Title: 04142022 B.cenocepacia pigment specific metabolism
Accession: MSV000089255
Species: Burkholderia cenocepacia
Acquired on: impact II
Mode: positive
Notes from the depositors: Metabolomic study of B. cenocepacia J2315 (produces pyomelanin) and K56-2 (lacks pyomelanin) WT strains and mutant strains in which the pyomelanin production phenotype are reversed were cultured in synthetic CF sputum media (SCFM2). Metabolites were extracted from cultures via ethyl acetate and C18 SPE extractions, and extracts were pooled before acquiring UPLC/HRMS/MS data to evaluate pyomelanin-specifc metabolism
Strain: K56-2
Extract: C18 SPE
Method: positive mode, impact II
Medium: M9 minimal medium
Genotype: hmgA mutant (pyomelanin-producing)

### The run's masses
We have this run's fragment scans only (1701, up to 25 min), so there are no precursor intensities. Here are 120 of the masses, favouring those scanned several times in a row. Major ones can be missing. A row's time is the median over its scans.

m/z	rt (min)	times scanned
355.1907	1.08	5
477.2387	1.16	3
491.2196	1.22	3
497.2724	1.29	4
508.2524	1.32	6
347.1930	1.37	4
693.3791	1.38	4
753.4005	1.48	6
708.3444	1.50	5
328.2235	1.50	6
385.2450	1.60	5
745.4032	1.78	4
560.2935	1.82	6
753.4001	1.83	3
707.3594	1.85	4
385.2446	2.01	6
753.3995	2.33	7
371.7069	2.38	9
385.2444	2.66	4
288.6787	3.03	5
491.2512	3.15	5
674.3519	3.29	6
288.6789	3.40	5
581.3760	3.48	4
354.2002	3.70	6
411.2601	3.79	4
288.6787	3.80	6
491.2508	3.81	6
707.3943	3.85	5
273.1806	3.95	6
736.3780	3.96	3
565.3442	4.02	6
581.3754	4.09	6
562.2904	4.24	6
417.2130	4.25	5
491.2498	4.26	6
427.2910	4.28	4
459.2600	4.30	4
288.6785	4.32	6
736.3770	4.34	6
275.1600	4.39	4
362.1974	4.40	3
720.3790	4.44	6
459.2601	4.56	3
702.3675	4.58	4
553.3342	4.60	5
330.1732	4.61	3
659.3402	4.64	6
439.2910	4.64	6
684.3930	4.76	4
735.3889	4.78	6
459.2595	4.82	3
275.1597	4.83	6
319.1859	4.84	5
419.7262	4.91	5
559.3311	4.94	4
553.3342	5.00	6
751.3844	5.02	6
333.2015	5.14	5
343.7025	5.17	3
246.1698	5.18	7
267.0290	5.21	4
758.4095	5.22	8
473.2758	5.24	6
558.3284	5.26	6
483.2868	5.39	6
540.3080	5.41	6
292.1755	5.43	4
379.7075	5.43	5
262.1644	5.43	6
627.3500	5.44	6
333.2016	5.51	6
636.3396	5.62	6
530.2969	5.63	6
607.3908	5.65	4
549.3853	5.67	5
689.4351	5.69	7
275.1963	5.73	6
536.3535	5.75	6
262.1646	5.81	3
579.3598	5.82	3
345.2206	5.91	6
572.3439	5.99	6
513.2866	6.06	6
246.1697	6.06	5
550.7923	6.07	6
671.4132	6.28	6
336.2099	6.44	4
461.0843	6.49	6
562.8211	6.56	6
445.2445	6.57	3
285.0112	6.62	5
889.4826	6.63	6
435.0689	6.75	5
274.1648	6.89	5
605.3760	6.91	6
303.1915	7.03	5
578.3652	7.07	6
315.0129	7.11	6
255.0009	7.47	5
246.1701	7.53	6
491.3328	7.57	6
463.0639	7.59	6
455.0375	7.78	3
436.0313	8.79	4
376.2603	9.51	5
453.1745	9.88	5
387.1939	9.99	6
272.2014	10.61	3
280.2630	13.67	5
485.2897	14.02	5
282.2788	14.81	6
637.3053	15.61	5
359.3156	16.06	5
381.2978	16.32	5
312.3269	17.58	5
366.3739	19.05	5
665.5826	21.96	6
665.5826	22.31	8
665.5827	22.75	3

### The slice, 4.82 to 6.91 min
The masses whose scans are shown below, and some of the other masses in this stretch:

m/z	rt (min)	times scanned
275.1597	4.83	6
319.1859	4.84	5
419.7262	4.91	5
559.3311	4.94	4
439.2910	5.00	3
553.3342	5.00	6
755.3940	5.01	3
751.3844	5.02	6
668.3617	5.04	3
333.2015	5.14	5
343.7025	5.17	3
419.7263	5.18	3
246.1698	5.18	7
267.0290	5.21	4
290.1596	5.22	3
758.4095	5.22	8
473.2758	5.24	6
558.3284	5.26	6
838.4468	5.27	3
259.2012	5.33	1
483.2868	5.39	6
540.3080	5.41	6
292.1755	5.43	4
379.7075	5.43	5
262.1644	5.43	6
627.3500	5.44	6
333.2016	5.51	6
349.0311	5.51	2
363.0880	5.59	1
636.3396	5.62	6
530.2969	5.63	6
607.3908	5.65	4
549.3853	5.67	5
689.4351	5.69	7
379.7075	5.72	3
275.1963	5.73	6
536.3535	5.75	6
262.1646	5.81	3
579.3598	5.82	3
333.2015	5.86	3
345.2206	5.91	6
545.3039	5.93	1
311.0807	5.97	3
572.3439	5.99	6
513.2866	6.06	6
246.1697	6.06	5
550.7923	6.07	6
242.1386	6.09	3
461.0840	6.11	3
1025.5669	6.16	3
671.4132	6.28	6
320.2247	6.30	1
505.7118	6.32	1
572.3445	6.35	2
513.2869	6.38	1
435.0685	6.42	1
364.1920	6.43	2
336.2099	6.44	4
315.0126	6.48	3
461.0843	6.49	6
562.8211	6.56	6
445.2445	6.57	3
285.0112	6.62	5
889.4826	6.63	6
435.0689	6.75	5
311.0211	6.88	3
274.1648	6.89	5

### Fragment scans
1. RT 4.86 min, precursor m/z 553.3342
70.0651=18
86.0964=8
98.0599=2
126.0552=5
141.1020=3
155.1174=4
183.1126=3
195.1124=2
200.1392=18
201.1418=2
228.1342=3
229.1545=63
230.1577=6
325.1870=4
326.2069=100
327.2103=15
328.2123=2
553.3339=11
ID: Tentatively CCC(C)C(NC(=O)C(N)CC(N)=O)C(=O)N1CCCC1C(=O)N1CCCC1C(=O)NC(CC(C)C)C(=O)O or a related isomer (C26H44N6O7, [M+H]+). Estimated probability 0.53. Class: Polypeptides.
Assigned peaks:
  553.3339 precursor
  326.2069 C16H28N3O4+
  229.1545 C11H21N2O3+
  200.1392 C9H18N3O2+
  155.1174 C8H15N2O+
  126.0552 C6H8NO2+
  86.0964 C5H12N+
  70.0651 C4H8N+

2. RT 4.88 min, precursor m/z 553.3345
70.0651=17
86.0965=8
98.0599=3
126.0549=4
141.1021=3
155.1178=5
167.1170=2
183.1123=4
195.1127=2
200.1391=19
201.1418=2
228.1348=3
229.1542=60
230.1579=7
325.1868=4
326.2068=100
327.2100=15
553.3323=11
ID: Tentatively CCC(C)C(NC(=O)C(N)CC(N)=O)C(=O)N1CCCC1C(=O)N1CCCC1C(=O)NC(CC(C)C)C(=O)O or a related isomer (C26H44N6O7, [M+H]+). Estimated probability 0.53. Class: Polypeptides.
Assigned peaks:
  553.3323 precursor
  326.2068 C16H28N3O4+
  325.1868 C15H25N4O4+
  229.1542 C11H21N2O3+
  200.1391 C9H18N3O2+
  183.1123 C9H15N2O2+
  155.1178 C8H15N2O+
  126.0549 C6H8NO2+
  86.0965 C5H12N+
  70.0651 C4H8N+

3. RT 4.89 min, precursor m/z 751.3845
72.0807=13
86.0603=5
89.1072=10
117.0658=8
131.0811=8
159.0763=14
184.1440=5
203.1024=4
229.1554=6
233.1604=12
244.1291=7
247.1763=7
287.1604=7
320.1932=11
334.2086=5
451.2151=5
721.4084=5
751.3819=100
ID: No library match. No formula scored well. By mass alone: 131.0811 C5H11N2O2+, 89.1072 C4H13N2+, 86.0603 C4H8NO+, 72.0807 C4H10N+.

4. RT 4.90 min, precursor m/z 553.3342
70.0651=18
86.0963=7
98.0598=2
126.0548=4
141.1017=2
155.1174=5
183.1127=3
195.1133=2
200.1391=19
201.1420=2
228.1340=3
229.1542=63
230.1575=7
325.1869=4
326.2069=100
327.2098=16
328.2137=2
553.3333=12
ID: Tentatively CCC(C)C(NC(=O)C(N)CC(N)=O)C(=O)N1CCCC1C(=O)N1CCCC1C(=O)NC(CC(C)C)C(=O)O or a related isomer (C26H44N6O7, [M+H]+). Estimated probability 0.53. Class: Polypeptides.
Assigned peaks:
  553.3333 precursor
  326.2069 C16H28N3O4+
  229.1542 C11H21N2O3+
  200.1391 C9H18N3O2+
  155.1174 C8H15N2O+
  86.0963 C5H12N+
  70.0651 C4H8N+

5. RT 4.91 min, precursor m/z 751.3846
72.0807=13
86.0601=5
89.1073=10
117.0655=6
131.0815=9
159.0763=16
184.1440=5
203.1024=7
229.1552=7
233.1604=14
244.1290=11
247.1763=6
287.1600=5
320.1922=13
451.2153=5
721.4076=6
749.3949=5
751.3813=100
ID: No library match. No formula scored well. By mass alone: 159.0763 C6H11N2O3+, 117.0655 C4H9N2O2+, 89.1073 C4H13N2+, 86.0601 C4H8NO+, 72.0807 C4H10N+.

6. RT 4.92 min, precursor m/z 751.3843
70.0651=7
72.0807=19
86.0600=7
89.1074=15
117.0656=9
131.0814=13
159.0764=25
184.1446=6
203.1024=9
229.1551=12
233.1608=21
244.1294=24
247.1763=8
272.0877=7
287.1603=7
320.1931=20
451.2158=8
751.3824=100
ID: Best ion formula, uncertain: C30H55N8O14+. This scan alone may not settle the call. Estimated probability 0.70.
Assigned peaks:
  751.3824 precursor
  320.1931 C12H26N5O5+
  247.1763 C10H23N4O3+
  233.1608 C9H21N4O3+
  229.1551 C11H21N2O3+
  203.1024 C8H15N2O4+
  184.1446 C9H18N3O+
  159.0764 C6H11N2O3+
  131.0814 C5H11N2O2+
  117.0656 C4H9N2O2+
  89.1074 C4H13N2+
  86.0600 C4H8NO+
  72.0807 C4H10N+
  70.0651 C4H8N+

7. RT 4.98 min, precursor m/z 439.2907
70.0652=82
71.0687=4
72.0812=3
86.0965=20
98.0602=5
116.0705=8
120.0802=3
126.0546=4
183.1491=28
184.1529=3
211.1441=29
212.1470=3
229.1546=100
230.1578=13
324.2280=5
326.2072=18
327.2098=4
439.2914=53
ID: Ion C22H39N4O5+, likely [M+H]+ of C22H38N4O5; structure open. Estimated probability 0.99. Class: Polypeptides.
Assigned peaks:
  439.2914 precursor
  326.2072 C16H28N3O4+
  324.2280 C17H30N3O3+
  229.1546 C11H21N2O3+
  211.1441 C11H19N2O2+
  183.1491 C10H19N2O+
  116.0705 C5H10NO2+
  98.0602 C5H8NO+
  86.0965 C5H12N+
  70.0652 C4H8N+
Ranked candidates for C22H38N4O5 [M+H]+:
  CC(C)CC(N)C(=O)N1CCCC1C(=O)N1CCCC1C(=O)NC(CC(C)C)C(=O)O (0.04)
  CCC(C)C(NC(=O)C1CCCN1C(=O)C1CCCN1C(=O)C(N)CC(C)C)C(=O)O (in silico) (0.04)
  CCC(C)C(N)C(=O)N1CCCC1C(=O)N1CCCC1C(=O)NC(C(=O)O)C(C)CC (in silico) (0.03)
  CCC(C)C(N)C(=O)N1CCCC1C(=O)N1CCCC1C(=O)NC(CC(C)C)C(=O)O (in silico) (0.03)
  something else (0.86)

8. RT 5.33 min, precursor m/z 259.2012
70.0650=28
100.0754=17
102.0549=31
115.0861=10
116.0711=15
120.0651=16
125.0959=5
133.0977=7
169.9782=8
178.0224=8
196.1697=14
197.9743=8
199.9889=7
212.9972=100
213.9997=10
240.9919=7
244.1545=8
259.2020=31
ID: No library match. No formula scored well. By mass alone: 120.0651 C4H10NO3+, 116.0711 C5H10NO2+, 115.0861 C5H11N2O+, 102.0549 C4H8NO2+, 70.0650 C4H8N+. Commonly read as 70.0650 (proline immonium), though other structures fit.

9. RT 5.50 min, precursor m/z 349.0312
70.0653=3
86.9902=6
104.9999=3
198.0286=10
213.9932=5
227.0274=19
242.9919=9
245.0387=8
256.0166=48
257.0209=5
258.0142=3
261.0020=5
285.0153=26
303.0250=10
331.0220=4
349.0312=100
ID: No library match. No formula scored well. Neutral losses: CH2O2 to 303.0250, CH2O2 + H2O to 285.0153. By mass alone: 70.0653 C4H8N+.

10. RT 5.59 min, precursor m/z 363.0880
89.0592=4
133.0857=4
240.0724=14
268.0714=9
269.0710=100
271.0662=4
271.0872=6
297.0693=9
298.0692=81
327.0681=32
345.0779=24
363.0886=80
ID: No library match. No formula scored well. Neutral losses: H2O to 345.0779, 2 H2O to 327.0681.

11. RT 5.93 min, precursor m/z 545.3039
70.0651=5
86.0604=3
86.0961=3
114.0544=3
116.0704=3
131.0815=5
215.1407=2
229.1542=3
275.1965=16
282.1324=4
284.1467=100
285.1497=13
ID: Best ion formula, uncertain: C24H46N2NaO10+. Another ion of the same compound would help confirm this. Estimated probability 0.72.
Assigned peaks:
  284.1467 C12H23NNaO5+
  131.0815 C5H11N2O2+
  70.0651 C4H8N+

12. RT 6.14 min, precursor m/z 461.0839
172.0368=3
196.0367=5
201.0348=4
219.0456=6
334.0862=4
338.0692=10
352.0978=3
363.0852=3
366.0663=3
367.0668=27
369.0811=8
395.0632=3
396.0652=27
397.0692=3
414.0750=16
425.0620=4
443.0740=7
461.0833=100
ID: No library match. No formula scored well. Neutral losses: H2O to 443.0740, 2 H2O to 425.0620.

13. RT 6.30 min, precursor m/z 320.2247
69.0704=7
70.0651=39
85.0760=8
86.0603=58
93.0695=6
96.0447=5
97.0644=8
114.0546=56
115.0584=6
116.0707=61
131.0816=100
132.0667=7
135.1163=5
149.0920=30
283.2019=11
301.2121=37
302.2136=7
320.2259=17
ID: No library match. No formula scored well. By mass alone: 116.0707 C5H10NO2+, 114.0546 C5H8NO2+, 93.0695 C7H9+, 86.0603 C4H8NO+, 85.0760 C4H9N2+, 70.0651 C4H8N+, 69.0704 C5H9+. Commonly read as 70.0651 (proline immonium), though other structures fit.

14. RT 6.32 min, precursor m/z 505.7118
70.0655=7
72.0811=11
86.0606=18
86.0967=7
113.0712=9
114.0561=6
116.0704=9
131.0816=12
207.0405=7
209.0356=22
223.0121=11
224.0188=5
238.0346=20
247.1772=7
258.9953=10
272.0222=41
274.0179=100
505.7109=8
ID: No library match. No formula scored well. By mass alone: 116.0704 C5H10NO2+, 114.0561 C5H8NO2+, 113.0712 C5H9N2O+, 86.0967 C5H12N+, 86.0606 C4H8NO+, 72.0811 C4H10N+, 70.0655 C4H8N+.

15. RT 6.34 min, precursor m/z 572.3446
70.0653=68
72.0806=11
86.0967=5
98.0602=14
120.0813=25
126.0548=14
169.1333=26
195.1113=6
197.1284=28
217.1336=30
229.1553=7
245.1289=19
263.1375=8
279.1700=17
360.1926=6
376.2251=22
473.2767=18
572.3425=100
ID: Tentatively CC(C)CC(NC(=O)C(Cc1ccccc1)NC(=O)C1CCCN1C(=O)C1CCCN1C(=O)C(N)C(C)C)C(=O)O or a related isomer (C30H45N5O6, [M+H]+). Estimated probability 0.61. Class: Polypeptides.
Assigned peaks:
  572.3425 precursor
  473.2767 C25H37N4O5+ (loss of C5H9NO)
  360.1926 C19H26N3O4+
  279.1700 C15H23N2O3+
  245.1289 C14H17N2O2+
  229.1553 C11H21N2O3+
  217.1336 C13H17N2O+
  197.1284 C10H17N2O2+
  169.1333 C9H17N2O+
  126.0548 C6H8NO2+
  120.0813 C8H10N+
  98.0602 C5H8NO+
  86.0967 C5H12N+
  72.0806 C4H10N+
  70.0653 C4H8N+

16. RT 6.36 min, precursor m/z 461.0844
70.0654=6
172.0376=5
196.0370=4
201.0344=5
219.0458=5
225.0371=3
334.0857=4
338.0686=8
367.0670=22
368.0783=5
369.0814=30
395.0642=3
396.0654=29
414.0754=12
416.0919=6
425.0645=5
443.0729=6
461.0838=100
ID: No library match. Ranked ion formulas (unconfirmed): C17H19N4NaO8P+ 0.10. Neutral losses: H2O to 443.0729, 2 H2O to 425.0645. By mass alone: 70.0654 C4H8N+. Commonly read as 70.0654 (proline immonium), though other structures fit.

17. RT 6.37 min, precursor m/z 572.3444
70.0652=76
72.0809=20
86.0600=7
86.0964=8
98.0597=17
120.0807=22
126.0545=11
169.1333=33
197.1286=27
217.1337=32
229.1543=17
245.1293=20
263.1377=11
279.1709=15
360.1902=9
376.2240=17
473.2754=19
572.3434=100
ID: Tentatively CC(C)CC(NC(=O)C(Cc1ccccc1)NC(=O)C1CCCN1C(=O)C1CCCN1C(=O)C(N)C(C)C)C(=O)O or a related isomer (C30H45N5O6, [M+H]+). Estimated probability 0.61. Class: Polypeptides.
Assigned peaks:
  572.3434 precursor
  473.2754 C25H37N4O5+ (loss of C5H9NO)
  376.2240 C20H30N3O4+
  279.1709 C15H23N2O3+
  245.1293 C14H17N2O2+
  229.1543 C11H21N2O3+
  217.1337 C13H17N2O+
  197.1286 C10H17N2O2+
  169.1333 C9H17N2O+
  126.0545 C6H8NO2+
  120.0807 C8H10N+
  98.0597 C5H8NO+
  86.0964 C5H12N+
  86.0600 C4H8NO+
  72.0809 C4H10N+
  70.0652 C4H8N+

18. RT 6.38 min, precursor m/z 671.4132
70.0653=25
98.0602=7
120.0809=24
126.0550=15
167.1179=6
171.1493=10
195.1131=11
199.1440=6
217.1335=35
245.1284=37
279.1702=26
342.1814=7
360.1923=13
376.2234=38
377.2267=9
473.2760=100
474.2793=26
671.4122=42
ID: Tentatively CC(C)CC(NC(=O)C(Cc1ccccc1)NC(=O)C1CCCN1C(=O)C1CCCN1C(=O)C(NC(=O)C(N)C(C)C)C(C)C)C(=O)O or a related isomer (C35H54N6O7, [M+H]+). Estimated probability 0.57. Class: Polypeptides.
Assigned peaks:
  671.4122 precursor
  473.2760 C25H37N4O5+
  376.2234 C20H30N3O4+
  360.1923 C19H26N3O4+
  342.1814 C19H24N3O3+
  279.1702 C15H23N2O3+
  245.1284 C14H17N2O2+
  217.1335 C13H17N2O+
  199.1440 C10H19N2O2+
  195.1131 C10H15N2O2+
  171.1493 C9H19N2O+
  167.1179 C9H15N2O+
  126.0550 C6H8NO2+
  120.0809 C8H10N+
  98.0602 C5H8NO+
  70.0653 C4H8N+

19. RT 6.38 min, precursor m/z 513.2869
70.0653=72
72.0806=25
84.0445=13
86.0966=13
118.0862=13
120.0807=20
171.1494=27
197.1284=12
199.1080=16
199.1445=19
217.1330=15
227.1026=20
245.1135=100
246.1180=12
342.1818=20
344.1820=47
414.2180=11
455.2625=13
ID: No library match. No formula scored well. By mass alone: 120.0807 C8H10N+, 118.0862 C5H12NO2+, 86.0966 C5H12N+, 84.0445 C4H6NO+, 72.0806 C4H10N+, 70.0653 C4H8N+. Commonly read as 120.0807 (phenylalanine immonium), 70.0653 (proline immonium), though other structures fit.

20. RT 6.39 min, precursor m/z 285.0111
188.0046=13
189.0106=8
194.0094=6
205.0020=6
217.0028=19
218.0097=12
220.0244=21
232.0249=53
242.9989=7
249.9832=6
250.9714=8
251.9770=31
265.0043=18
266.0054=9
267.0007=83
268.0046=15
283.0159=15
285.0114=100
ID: Reads as metal adduct ion. Estimated probability 0.62.

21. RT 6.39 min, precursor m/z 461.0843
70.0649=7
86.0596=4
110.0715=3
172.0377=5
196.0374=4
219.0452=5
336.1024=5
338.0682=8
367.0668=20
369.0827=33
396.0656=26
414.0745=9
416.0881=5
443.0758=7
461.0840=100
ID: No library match. No formula scored well. Neutral losses: H2O to 443.0758. By mass alone: 86.0596 C4H8NO+, 70.0649 C4H8N+. Commonly read as 70.0649 (proline immonium), though other structures fit.

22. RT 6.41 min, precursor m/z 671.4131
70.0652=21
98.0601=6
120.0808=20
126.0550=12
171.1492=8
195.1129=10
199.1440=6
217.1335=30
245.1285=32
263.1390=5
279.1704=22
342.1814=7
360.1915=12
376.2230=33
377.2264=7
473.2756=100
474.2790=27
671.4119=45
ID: Tentatively CC(C)CC(NC(=O)C(Cc1ccccc1)NC(=O)C1CCCN1C(=O)C1CCCN1C(=O)C(NC(=O)C(N)C(C)C)C(C)C)C(=O)O or a related isomer (C35H54N6O7, [M+H]+). Estimated probability 0.58. Class: Polypeptides.
Assigned peaks:
  671.4119 precursor
  376.2230 C20H30N3O4+
  360.1915 C19H26N3O4+
  342.1814 C19H24N3O3+
  279.1704 C15H23N2O3+
  263.1390 C14H19N2O3+
  245.1285 C14H17N2O2+
  217.1335 C13H17N2O+
  199.1440 C10H19N2O2+
  195.1129 C10H15N2O2+
  171.1492 C9H19N2O+
  126.0550 C6H8NO2+
  120.0808 C8H10N+
  98.0601 C5H8NO+
  70.0652 C4H8N+

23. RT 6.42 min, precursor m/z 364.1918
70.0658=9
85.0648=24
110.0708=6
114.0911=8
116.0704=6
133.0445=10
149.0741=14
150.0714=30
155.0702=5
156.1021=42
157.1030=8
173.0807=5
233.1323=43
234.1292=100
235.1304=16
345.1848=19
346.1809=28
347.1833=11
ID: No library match. No formula scored well. Neutral losses: H2O to 346.1809. By mass alone: 116.0704 C5H10NO2+, 70.0658 C4H8N+.

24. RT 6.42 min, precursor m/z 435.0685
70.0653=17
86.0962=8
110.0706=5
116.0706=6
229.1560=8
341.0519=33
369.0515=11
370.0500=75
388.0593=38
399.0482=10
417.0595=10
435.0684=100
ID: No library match. No formula scored well. Neutral losses: H2O to 417.0595, 2 H2O to 399.0482. By mass alone: 116.0706 C5H10NO2+, 86.0962 C5H12N+, 70.0653 C4H8N+. Commonly read as 70.0653 (proline immonium), though other structures fit.

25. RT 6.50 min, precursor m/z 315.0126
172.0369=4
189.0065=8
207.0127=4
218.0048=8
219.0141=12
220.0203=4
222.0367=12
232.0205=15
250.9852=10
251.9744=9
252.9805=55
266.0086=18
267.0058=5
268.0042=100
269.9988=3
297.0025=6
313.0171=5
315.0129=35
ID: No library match. Ranked ion formulas (unconfirmed): C10H11F2KN2O3P+ 0.12.

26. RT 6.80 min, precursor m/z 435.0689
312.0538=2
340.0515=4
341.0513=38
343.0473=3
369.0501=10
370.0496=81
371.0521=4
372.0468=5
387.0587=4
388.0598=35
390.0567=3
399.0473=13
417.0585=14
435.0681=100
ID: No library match. No formula scored well. Neutral losses: H2O to 417.0585, 2 H2O to 399.0473.

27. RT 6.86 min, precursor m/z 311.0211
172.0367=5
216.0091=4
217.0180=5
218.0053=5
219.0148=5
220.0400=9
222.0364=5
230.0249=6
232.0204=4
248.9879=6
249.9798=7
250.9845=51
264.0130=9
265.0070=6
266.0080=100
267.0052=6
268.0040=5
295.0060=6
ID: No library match. No formula scored well.

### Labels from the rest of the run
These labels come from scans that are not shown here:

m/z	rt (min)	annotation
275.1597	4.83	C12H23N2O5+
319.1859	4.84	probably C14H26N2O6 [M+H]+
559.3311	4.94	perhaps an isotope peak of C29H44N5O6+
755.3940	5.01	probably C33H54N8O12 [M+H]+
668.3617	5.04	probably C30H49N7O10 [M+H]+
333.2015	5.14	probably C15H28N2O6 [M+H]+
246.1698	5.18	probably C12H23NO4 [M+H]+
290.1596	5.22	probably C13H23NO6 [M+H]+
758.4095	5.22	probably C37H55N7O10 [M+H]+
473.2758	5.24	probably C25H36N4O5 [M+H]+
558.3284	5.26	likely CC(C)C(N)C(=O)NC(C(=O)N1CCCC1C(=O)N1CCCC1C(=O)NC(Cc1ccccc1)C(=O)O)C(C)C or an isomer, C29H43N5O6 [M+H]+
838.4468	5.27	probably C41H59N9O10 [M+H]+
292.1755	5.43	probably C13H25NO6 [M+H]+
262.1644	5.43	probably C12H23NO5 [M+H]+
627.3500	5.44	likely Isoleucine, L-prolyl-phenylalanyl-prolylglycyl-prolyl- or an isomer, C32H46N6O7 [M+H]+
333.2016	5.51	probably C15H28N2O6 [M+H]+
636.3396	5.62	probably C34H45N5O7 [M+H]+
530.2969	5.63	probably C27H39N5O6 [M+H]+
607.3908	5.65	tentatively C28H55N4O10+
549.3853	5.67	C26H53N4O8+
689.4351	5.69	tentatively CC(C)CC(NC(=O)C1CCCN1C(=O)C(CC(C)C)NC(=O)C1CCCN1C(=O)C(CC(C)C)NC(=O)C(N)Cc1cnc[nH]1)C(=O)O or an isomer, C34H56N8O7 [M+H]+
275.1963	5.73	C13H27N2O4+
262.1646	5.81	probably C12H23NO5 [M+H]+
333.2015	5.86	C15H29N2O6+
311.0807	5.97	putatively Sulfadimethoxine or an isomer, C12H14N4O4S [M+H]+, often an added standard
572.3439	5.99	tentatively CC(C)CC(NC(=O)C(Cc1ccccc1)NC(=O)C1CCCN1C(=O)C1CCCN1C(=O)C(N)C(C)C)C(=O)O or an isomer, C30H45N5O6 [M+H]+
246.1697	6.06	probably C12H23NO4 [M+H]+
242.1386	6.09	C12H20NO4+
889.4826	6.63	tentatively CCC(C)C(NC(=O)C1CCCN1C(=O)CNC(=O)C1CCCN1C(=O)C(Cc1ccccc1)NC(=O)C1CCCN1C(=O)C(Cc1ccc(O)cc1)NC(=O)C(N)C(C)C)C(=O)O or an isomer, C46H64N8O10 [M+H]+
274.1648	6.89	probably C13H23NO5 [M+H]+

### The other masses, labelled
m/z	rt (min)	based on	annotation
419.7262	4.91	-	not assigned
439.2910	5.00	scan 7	probably C22H38N4O5 [M+H]+
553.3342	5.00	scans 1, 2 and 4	tentatively CCC(C)C(NC(=O)C(N)CC(N)=O)C(=O)N1CCCC1C(=O)N1CCCC1C(=O)NC(CC(C)C)C(=O)O or an isomer, C26H44N6O7 [M+H]+
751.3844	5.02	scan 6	tentatively C30H55N8O14+
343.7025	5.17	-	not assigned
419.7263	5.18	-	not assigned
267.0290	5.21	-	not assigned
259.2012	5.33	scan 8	not assigned
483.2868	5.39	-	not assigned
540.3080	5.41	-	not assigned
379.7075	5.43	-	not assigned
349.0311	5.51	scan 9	not assigned
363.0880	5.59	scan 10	not assigned
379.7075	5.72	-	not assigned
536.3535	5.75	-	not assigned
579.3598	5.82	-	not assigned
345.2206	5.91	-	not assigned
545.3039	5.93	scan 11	tentatively C24H46N2NaO10+
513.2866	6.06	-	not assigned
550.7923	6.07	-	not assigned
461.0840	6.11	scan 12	not assigned
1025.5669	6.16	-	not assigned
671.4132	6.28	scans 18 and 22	tentatively CC(C)CC(NC(=O)C(Cc1ccccc1)NC(=O)C1CCCN1C(=O)C1CCCN1C(=O)C(NC(=O)C(N)C(C)C)C(C)C)C(=O)O or an isomer, C35H54N6O7 [M+H]+
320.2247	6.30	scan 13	not assigned
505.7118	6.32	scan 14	not assigned
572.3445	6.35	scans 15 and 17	tentatively CC(C)CC(NC(=O)C(Cc1ccccc1)NC(=O)C1CCCN1C(=O)C1CCCN1C(=O)C(N)C(C)C)C(=O)O or an isomer, C30H45N5O6 [M+H]+
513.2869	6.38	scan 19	not assigned
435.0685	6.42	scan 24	not assigned
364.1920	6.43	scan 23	not assigned
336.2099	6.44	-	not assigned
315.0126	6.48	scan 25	not assigned
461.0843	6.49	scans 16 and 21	not assigned
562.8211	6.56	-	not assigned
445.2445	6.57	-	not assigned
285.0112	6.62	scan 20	probably a metal adduct ion
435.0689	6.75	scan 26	not assigned
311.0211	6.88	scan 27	not assigned